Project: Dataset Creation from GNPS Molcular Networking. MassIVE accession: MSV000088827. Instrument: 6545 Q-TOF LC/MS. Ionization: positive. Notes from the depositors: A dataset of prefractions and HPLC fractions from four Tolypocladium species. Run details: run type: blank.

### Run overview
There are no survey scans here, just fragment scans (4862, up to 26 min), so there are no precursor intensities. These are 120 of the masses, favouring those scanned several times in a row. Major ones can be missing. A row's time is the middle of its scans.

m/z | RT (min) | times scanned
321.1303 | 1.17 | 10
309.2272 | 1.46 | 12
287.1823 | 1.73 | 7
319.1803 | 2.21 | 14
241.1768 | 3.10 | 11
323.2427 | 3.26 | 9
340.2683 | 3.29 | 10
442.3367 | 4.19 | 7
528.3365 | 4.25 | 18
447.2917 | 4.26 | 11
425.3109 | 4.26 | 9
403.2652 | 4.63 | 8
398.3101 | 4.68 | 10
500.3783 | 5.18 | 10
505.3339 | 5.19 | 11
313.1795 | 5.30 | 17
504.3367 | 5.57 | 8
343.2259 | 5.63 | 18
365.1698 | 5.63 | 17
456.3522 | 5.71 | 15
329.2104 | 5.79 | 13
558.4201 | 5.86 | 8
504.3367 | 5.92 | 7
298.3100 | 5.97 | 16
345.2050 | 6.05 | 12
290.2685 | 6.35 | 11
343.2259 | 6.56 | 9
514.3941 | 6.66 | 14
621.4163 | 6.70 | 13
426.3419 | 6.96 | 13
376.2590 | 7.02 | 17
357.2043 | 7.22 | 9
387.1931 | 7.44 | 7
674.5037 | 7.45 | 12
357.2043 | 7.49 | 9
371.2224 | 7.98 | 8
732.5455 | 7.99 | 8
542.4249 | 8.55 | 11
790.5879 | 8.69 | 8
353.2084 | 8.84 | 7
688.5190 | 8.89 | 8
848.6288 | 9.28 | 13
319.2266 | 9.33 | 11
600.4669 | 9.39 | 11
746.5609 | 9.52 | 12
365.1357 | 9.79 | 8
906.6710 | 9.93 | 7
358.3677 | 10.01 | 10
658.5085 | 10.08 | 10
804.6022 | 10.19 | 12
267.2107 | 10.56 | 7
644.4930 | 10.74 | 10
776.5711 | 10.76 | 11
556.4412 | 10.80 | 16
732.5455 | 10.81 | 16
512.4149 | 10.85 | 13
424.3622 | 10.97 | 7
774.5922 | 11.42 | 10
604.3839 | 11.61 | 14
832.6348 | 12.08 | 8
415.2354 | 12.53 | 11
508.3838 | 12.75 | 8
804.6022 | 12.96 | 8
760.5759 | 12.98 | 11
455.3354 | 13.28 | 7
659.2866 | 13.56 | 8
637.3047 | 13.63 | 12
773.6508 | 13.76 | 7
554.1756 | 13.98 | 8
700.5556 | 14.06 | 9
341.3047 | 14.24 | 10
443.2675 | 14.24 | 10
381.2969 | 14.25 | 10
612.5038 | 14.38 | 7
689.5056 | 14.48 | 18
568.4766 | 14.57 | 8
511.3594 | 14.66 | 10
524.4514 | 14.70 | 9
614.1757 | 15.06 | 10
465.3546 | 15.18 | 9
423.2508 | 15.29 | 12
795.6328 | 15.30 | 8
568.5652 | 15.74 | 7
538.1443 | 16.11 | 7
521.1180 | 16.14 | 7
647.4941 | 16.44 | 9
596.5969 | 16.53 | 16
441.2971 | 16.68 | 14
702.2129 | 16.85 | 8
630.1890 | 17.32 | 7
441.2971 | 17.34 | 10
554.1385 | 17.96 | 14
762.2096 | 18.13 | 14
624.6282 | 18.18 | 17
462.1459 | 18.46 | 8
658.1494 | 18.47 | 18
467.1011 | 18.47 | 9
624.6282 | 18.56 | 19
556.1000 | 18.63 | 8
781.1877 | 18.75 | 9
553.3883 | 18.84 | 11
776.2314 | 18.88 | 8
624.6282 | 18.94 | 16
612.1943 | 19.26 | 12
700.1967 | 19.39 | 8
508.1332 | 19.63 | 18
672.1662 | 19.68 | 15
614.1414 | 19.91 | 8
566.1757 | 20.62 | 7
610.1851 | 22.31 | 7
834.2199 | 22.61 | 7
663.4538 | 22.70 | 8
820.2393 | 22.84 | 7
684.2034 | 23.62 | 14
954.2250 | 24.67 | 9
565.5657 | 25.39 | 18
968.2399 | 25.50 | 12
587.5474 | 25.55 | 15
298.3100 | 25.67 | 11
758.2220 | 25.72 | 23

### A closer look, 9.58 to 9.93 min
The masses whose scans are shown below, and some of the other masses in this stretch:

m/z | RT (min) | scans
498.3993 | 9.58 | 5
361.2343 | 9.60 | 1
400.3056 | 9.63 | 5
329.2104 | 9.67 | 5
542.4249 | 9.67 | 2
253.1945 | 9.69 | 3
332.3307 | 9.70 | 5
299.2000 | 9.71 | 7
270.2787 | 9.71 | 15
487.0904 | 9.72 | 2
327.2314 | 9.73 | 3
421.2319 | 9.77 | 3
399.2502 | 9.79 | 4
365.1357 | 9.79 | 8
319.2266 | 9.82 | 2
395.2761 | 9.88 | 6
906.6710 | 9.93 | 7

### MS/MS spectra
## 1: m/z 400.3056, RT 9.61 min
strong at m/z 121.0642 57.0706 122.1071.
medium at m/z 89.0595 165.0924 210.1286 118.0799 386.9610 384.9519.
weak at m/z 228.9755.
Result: The ion is C22H42NO5+.
Peak assignments:
210.1286: C15H16N+
121.0642: C8H9O+
57.0706: C4H9+

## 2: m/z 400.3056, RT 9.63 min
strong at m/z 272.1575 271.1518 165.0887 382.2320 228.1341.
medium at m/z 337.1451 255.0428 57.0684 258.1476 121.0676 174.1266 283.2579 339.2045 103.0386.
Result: Best ion formula, uncertain: C22H42NO5+. Much of the strong signal is not assigned to this ion.

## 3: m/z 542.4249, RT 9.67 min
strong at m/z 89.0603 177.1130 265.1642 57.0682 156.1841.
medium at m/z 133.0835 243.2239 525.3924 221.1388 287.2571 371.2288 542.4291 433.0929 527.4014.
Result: Likely formula C27H56O9 ([M+NH4]+, ion C27H60NO9+).
Peak assignments:
542.4291: C27H60NO9+ precursor
371.2288: C16H35O9+
287.2571: C17H35O3+
265.1642: C12H25O6+
221.1388: C10H21O5+
177.1130: C8H17O4+
89.0603: C4H9O2+
Candidates for C27H56O9 [M+NH4]+, with the chance of each:
CCCCCCCCCCCOCCOCCOCCOCCOCCOCCOCCOCCO 37%
something else 63%

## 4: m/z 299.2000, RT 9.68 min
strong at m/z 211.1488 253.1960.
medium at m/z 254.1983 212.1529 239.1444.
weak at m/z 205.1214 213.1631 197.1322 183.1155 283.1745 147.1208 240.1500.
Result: The ion is C20H27O2+.
Peak assignments:
253.1960: C19H25+ (loss of CH2O2)
213.1631: C16H21+ (loss of C4H6O2)
211.1488: C16H19+ (loss of C4H8O2)
205.1214: C13H17O2+ (loss of C7H10)
197.1322: C15H17+
183.1155: C14H15+

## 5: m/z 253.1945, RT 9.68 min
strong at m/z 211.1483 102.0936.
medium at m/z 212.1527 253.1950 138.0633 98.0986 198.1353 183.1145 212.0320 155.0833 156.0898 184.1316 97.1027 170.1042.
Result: The ion is C19H25+. Possibly formed in the source. Much of the strong signal is not assigned to this ion.

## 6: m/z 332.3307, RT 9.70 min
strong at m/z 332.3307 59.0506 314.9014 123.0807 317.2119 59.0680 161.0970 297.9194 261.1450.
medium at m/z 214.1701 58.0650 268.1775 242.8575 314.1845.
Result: Best ion formula, uncertain: C23H42N+. Much of the strong signal is not assigned to this ion.

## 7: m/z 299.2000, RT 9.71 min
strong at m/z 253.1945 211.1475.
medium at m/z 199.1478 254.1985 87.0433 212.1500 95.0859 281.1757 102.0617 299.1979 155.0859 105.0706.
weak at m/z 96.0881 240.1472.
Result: The ion is C20H27O2+.
Peak assignments:
299.1979: C20H27O2+ precursor
253.1945: C19H25+ (loss of CH2O2)
211.1475: C16H19+ (loss of C4H8O2)
199.1478: C15H19+
155.0859: C12H11+
105.0706: C8H9+
95.0859: C7H11+
87.0433: C4H7O2+
Candidates, with the chance of each:
CC(C)c1ccc2c(c1)C(O)CC1C(C)(C(=O)O)CCCC21C as [M+H-H2O]+ 11%
CC(C)c1ccc2c(c1)CC1OC(=O)C3(C)CCCC2(C)C13 as [M+H]+ 5%
CC(C)c1ccc2c(c1)CCC1C(C)(C(=O)O)CCC(O)C21C as [M+H-H2O]+ 4%
something else 80%

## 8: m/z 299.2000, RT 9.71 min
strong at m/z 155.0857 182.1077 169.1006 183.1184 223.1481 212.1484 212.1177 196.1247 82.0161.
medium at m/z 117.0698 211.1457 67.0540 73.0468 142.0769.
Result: The ion is C20H27O2+.
Peak assignments:
223.1481: C17H19+ (loss of C3H8O2)
196.1247: C15H16+•
182.1077: C14H14+•
169.1006: C13H13+
155.0857: C12H11+
142.0769: C11H10+•
117.0698: C9H9+
67.0540: C5H7+

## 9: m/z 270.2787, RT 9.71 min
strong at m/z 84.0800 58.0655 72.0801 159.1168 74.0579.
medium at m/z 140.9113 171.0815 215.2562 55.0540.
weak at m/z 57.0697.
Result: The ion is C17H36NO+.
Peak assignments:
84.0800: C5H10N+
72.0801: C4H10N+
58.0655: C3H8N+
57.0697: C4H9+
55.0540: C4H7+
Candidates for C17H36NO [M]+, with the chance of each:
dodecyl-dimethyl-(oxiran-2-ylmethyl)azanium, CCCCCCCCCCCC[N+](C)(C)CC1CO1 11%
dodecyl-[(E)-3-hydroxyprop-1-enyl]-dimethylazanium, CCCCCCCCCCCC[N+](C)(C)C=CCO 9%
something else 80%

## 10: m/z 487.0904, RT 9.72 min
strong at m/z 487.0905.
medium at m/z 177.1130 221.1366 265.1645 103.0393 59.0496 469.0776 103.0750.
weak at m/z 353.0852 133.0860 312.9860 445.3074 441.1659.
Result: By mass alone: 133.0860 C6H13O3+, 103.0393 C4H7O3+, 59.0496 C3H7O+. Commonly read as 133.0860 (polyethylene glycol unit), though other structures fit.

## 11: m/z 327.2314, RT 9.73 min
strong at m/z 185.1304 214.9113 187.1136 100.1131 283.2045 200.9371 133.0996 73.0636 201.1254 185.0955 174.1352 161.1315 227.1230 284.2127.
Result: Best ion formula, uncertain: C22H31O2+. Much of the strong signal is not assigned to this ion.

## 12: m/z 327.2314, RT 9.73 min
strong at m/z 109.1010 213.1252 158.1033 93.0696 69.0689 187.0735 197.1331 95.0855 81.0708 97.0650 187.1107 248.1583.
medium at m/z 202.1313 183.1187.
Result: By mass alone: 109.1010 C8H13+, 97.0650 C6H9O+, 95.0855 C7H11+, 93.0696 C7H9+, 81.0708 C6H9+, 69.0689 C5H9+.

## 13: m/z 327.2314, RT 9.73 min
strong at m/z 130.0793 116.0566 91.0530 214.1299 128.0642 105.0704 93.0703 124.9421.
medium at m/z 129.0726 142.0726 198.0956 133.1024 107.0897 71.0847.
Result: Best ion formula, uncertain: C22H31O2+. Much of the strong signal is not assigned to this ion.

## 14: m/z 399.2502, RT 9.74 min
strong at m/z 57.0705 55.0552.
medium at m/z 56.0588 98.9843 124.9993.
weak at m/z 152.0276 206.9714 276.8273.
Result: [M+H]+ of C18H39O7P; best candidate, uncertain: Tri(butoxyethyl)phosphate, CCCCOCCOP(=O)(OCCOCCCC)OCCOCCCC.
Peak assignments:
124.9993: C2H6O4P+
98.9843: H4O4P+
57.0705: C4H9+
55.0552: C4H7+
Candidates for C18H39O7P [M+H]+, with the chance of each:
Tri(butoxyethyl)phosphate, CCCCOCCOP(=O)(OCCOCCCC)OCCOCCCC 52%
tris[2-(2-methylpropoxy)ethyl] phosphate, CC(C)COCCOP(=O)(OCCOCC(C)C)OCCOCC(C)C 22%
tris(2-butan-2-yloxyethyl) phosphate, CCC(C)OCCOP(=O)(OCCOC(C)CC)OCCOC(C)CC 3%
something else 23%

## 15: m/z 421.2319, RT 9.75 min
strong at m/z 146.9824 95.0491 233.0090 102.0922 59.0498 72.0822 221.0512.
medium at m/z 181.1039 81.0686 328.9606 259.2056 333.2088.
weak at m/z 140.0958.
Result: Comes out with scan 14, and together they fit one molecule, C18H39O7P, as [M+H]+ there and [M+Na]+ here. Likely Tri(butoxyethyl)phosphate, CCCCOCCOP(=O)(OCCOCCCC)OCCOCCCC (C18H39O7P, [M+Na]+).

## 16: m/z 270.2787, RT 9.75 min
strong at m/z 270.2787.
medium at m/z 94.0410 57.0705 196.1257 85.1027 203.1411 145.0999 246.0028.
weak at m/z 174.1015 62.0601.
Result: Best ion formula, uncertain: C17H36NO+.

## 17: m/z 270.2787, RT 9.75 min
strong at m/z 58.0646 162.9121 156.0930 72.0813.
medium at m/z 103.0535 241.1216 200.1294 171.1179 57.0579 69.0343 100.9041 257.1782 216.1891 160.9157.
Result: Best ion formula, uncertain: C17H36NO+. Much of the strong signal is not assigned to this ion.

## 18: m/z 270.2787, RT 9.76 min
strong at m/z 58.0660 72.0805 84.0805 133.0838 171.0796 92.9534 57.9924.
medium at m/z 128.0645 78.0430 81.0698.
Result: Best ion formula, uncertain: C17H36NO+.
Peak assignments:
84.0805: C5H10N+
81.0698: C6H9+
72.0805: C4H10N+
58.0660: C3H8N+

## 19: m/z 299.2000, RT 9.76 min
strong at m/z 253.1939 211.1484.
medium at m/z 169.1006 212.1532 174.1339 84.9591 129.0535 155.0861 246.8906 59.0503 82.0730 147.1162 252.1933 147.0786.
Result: The ion is C20H27O2+.
Peak assignments:
253.1939: C19H25+ (loss of CH2O2)
211.1484: C16H19+ (loss of C4H8O2)
169.1006: C13H13+
155.0861: C12H11+
147.1162: C11H15+

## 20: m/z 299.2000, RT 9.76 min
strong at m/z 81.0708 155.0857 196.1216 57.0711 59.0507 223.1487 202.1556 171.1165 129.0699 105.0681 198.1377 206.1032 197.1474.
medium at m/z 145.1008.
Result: Best ion formula, uncertain: C20H27O2+. Much of the strong signal is not assigned to this ion.

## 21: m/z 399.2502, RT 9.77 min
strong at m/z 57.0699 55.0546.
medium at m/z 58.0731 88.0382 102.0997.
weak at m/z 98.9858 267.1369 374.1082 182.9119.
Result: Appears at about the same time as scan 15, and the two masses fit one molecule, C18H39O7P, as [M+Na]+ there and [M+H]+ here. [M+H]+ of C18H39O7P; best candidate, uncertain: Tri(butoxyethyl)phosphate, CCCCOCCOP(=O)(OCCOCCCC)OCCOCCCC.
Peak assignments:
267.1369: C11H24O5P+
57.0699: C4H9+
55.0546: C4H7+
Candidates for C18H39O7P [M+H]+, with the chance of each:
Tri(butoxyethyl)phosphate, CCCCOCCOP(=O)(OCCOCCCC)OCCOCCCC 50%
tris[2-(2-methylpropoxy)ethyl] phosphate, CC(C)COCCOP(=O)(OCCOCC(C)C)OCCOCC(C)C 22%
tris(2-butan-2-yloxyethyl) phosphate, CCC(C)OCCOP(=O)(OCCOC(C)CC)OCCOC(C)CC 3%
something else 25%

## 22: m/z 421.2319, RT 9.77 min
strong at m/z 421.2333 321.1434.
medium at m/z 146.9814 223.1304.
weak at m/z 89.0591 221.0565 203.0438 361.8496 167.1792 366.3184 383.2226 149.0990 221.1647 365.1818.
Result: Comes out with scan 14, and together they fit one molecule, C18H39O7P, as [M+H]+ there and [M+Na]+ here. [M+Na]+ of C18H39O7P; best candidate, uncertain: Tri(butoxyethyl)phosphate, CCCCOCCOP(=O)(OCCOCCCC)OCCOCCCC. This scan alone may not settle the call.
Peak assignments:
421.2333: C18H39NaO7P+ precursor
321.1434: C12H27NaO6P+
203.0438: C6H13NaO4P+
167.1792: C12H23+
146.9814: C2H5NaO4P+
89.0591: C4H9O2+
Candidates for C18H39O7P [M+Na]+, with the chance of each:
Tri(butoxyethyl)phosphate, CCCCOCCOP(=O)(OCCOCCCC)OCCOCCCC 73%
tris[1-(2-methylpropoxy)ethyl] phosphate, CC(C)COC(C)OP(=O)(OC(C)OCC(C)C)OC(C)OCC(C)C 4%
something else 23%

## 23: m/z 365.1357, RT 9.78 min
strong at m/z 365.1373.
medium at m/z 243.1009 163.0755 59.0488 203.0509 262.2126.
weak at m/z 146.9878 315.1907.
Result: Best ion formula, uncertain: C20H22NaO5+. This scan alone may not settle the call.
Peak assignments:
365.1373: C20H22NaO5+ precursor
243.1009: C15H15O3+
163.0755: C10H11O2+
59.0488: C3H7O+

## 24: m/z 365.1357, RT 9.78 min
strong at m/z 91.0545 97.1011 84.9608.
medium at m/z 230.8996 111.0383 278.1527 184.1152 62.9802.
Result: Best ion formula, uncertain: C20H22NaO5+. This scan alone may not settle the call.
Peak assignments:
97.1011: C7H13+
91.0545: C7H7+

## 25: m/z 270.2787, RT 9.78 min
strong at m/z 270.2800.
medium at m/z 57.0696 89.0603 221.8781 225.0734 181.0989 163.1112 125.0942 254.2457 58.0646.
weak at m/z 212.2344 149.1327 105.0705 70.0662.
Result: Best ion formula, uncertain: C17H36NO+.

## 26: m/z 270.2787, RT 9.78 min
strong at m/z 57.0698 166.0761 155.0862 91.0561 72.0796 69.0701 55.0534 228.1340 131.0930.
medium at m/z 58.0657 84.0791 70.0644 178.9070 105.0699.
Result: Best ion formula, uncertain: C17H36NO+. Much of the strong signal is not assigned to this ion.

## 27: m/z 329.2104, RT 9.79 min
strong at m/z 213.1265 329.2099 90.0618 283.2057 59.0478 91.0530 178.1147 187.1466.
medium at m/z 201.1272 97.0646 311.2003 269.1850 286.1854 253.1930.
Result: The ion is C21H29O3+.

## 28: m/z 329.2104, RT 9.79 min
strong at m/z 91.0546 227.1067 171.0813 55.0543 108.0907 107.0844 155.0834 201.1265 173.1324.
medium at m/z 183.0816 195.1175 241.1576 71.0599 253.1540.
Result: The ion is C21H29O3+.
Peak assignments:
241.1576: C17H21O+ (loss of C4H8O2)
227.1067: C15H15O2+
201.1265: C14H17O+
195.1175: C15H15+
173.1324: C13H17+
171.0813: C12H11O+
107.0844: C8H11+
91.0546: C7H7+
55.0543: C4H7+

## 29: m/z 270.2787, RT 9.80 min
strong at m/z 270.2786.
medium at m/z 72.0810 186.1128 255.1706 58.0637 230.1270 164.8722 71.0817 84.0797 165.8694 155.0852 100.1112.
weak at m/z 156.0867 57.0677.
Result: Best ion formula, uncertain: C17H36NO+.

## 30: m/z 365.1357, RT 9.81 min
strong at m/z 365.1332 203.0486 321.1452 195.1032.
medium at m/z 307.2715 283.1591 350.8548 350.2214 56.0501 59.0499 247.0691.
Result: Best ion formula, uncertain: C20H22NaO5+. This scan alone may not settle the call.

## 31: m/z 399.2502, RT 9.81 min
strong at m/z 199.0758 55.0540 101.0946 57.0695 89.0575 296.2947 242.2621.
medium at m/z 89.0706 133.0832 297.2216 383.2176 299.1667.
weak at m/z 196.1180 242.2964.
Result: Appears at about the same time as scan 15, and together they fit one molecule, C18H39O7P, as [M+Na]+ there and [M+H]+ here. That would make the ion C18H40O7P+.

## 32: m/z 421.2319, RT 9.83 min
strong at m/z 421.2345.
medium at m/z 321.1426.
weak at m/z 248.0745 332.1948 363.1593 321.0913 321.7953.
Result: Appears at about the same time as scan 14, and the two masses fit one molecule, C18H39O7P, as [M+H]+ there and [M+Na]+ here. [M+Na]+ of C18H39O7P; best candidate, uncertain: Tri(butoxyethyl)phosphate, CCCCOCCOP(=O)(OCCOCCCC)OCCOCCCC.
Peak assignments:
421.2345: C18H39NaO7P+ precursor
321.1426: C12H27NaO6P+
Candidates for C18H39O7P [M+Na]+, with the chance of each:
Tri(butoxyethyl)phosphate, CCCCOCCOP(=O)(OCCOCCCC)OCCOCCCC 56%
CCCCOCCOP(OCCOCCCC)OCCOCC(O)CC (in silico) 4%
CCCCOCCOP(OCCOCCCC)OCCOCCC(C)O (in silico) 3%
something else 37%

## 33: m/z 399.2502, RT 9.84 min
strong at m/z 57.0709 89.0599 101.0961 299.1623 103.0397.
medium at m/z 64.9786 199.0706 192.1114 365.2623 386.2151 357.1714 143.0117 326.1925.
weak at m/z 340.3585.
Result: Comes out with scan 15, and together they fit one molecule, C18H39O7P, as [M+Na]+ there and [M+H]+ here. That would make the ion C18H40O7P+.
Peak assignments:
299.1623: C12H28O6P+
103.0397: C4H7O3+
101.0961: C6H13O+
89.0599: C4H9O2+

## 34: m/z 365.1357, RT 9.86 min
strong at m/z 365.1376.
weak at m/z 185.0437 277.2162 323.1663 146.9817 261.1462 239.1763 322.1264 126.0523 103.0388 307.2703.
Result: Best ion formula, uncertain: C20H22NaO5+. This scan alone may not settle the call.

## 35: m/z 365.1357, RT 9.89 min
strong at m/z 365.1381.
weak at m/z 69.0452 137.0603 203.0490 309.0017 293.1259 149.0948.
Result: Best ion formula, uncertain: C20H22NaO5+. This scan alone may not settle the call.

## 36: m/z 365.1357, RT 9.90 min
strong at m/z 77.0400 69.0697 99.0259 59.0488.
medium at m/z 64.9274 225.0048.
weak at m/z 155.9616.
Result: Best ion formula, uncertain: C20H22NaO5+. This scan alone may not settle the call.

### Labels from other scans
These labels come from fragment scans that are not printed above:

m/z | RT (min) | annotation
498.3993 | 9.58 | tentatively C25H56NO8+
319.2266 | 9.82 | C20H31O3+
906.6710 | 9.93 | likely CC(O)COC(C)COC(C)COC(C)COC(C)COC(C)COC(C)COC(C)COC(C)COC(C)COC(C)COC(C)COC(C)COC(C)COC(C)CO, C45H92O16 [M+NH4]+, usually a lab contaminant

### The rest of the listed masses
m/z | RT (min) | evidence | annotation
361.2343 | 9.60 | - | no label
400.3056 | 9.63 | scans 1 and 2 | C22H42NO5+
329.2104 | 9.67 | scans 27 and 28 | probably C21H29O3+
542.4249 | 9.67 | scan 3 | probably C27H56O9 [M+NH4]+
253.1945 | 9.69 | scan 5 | probably C19H25+ (the spectrum may be mixed)
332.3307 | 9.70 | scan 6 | tentatively C23H42N+ (the spectrum may be mixed)
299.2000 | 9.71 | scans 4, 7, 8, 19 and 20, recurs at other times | C20H27O2+ (perhaps background, or a peak's tail)
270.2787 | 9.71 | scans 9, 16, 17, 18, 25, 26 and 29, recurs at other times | C17H36NO+ (perhaps background, or a peak's tail)
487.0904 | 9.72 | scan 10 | no label
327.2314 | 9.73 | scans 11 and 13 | tentatively C22H31O2+ (the spectrum may be mixed)
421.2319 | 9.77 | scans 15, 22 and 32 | likely Tri(butoxyethyl)phosphate, C18H39O7P [M+Na]+, usually a lab contaminant
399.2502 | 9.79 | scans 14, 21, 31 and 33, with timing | probably [M+H]+ of the molecule that gives 421.2319 (likely Tri(butoxyethyl)phosphate), usually a lab contaminant
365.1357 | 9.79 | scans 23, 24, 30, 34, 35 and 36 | tentatively C20H22NaO5+
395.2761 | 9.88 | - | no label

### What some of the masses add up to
- At 9.77 min, 2 masses probably come from one molecule, likely Tri(butoxyethyl)phosphate (C18H39O7P), usually a lab contaminant: 421.2319 [M+Na]+ and 399.2502 [M+H]+.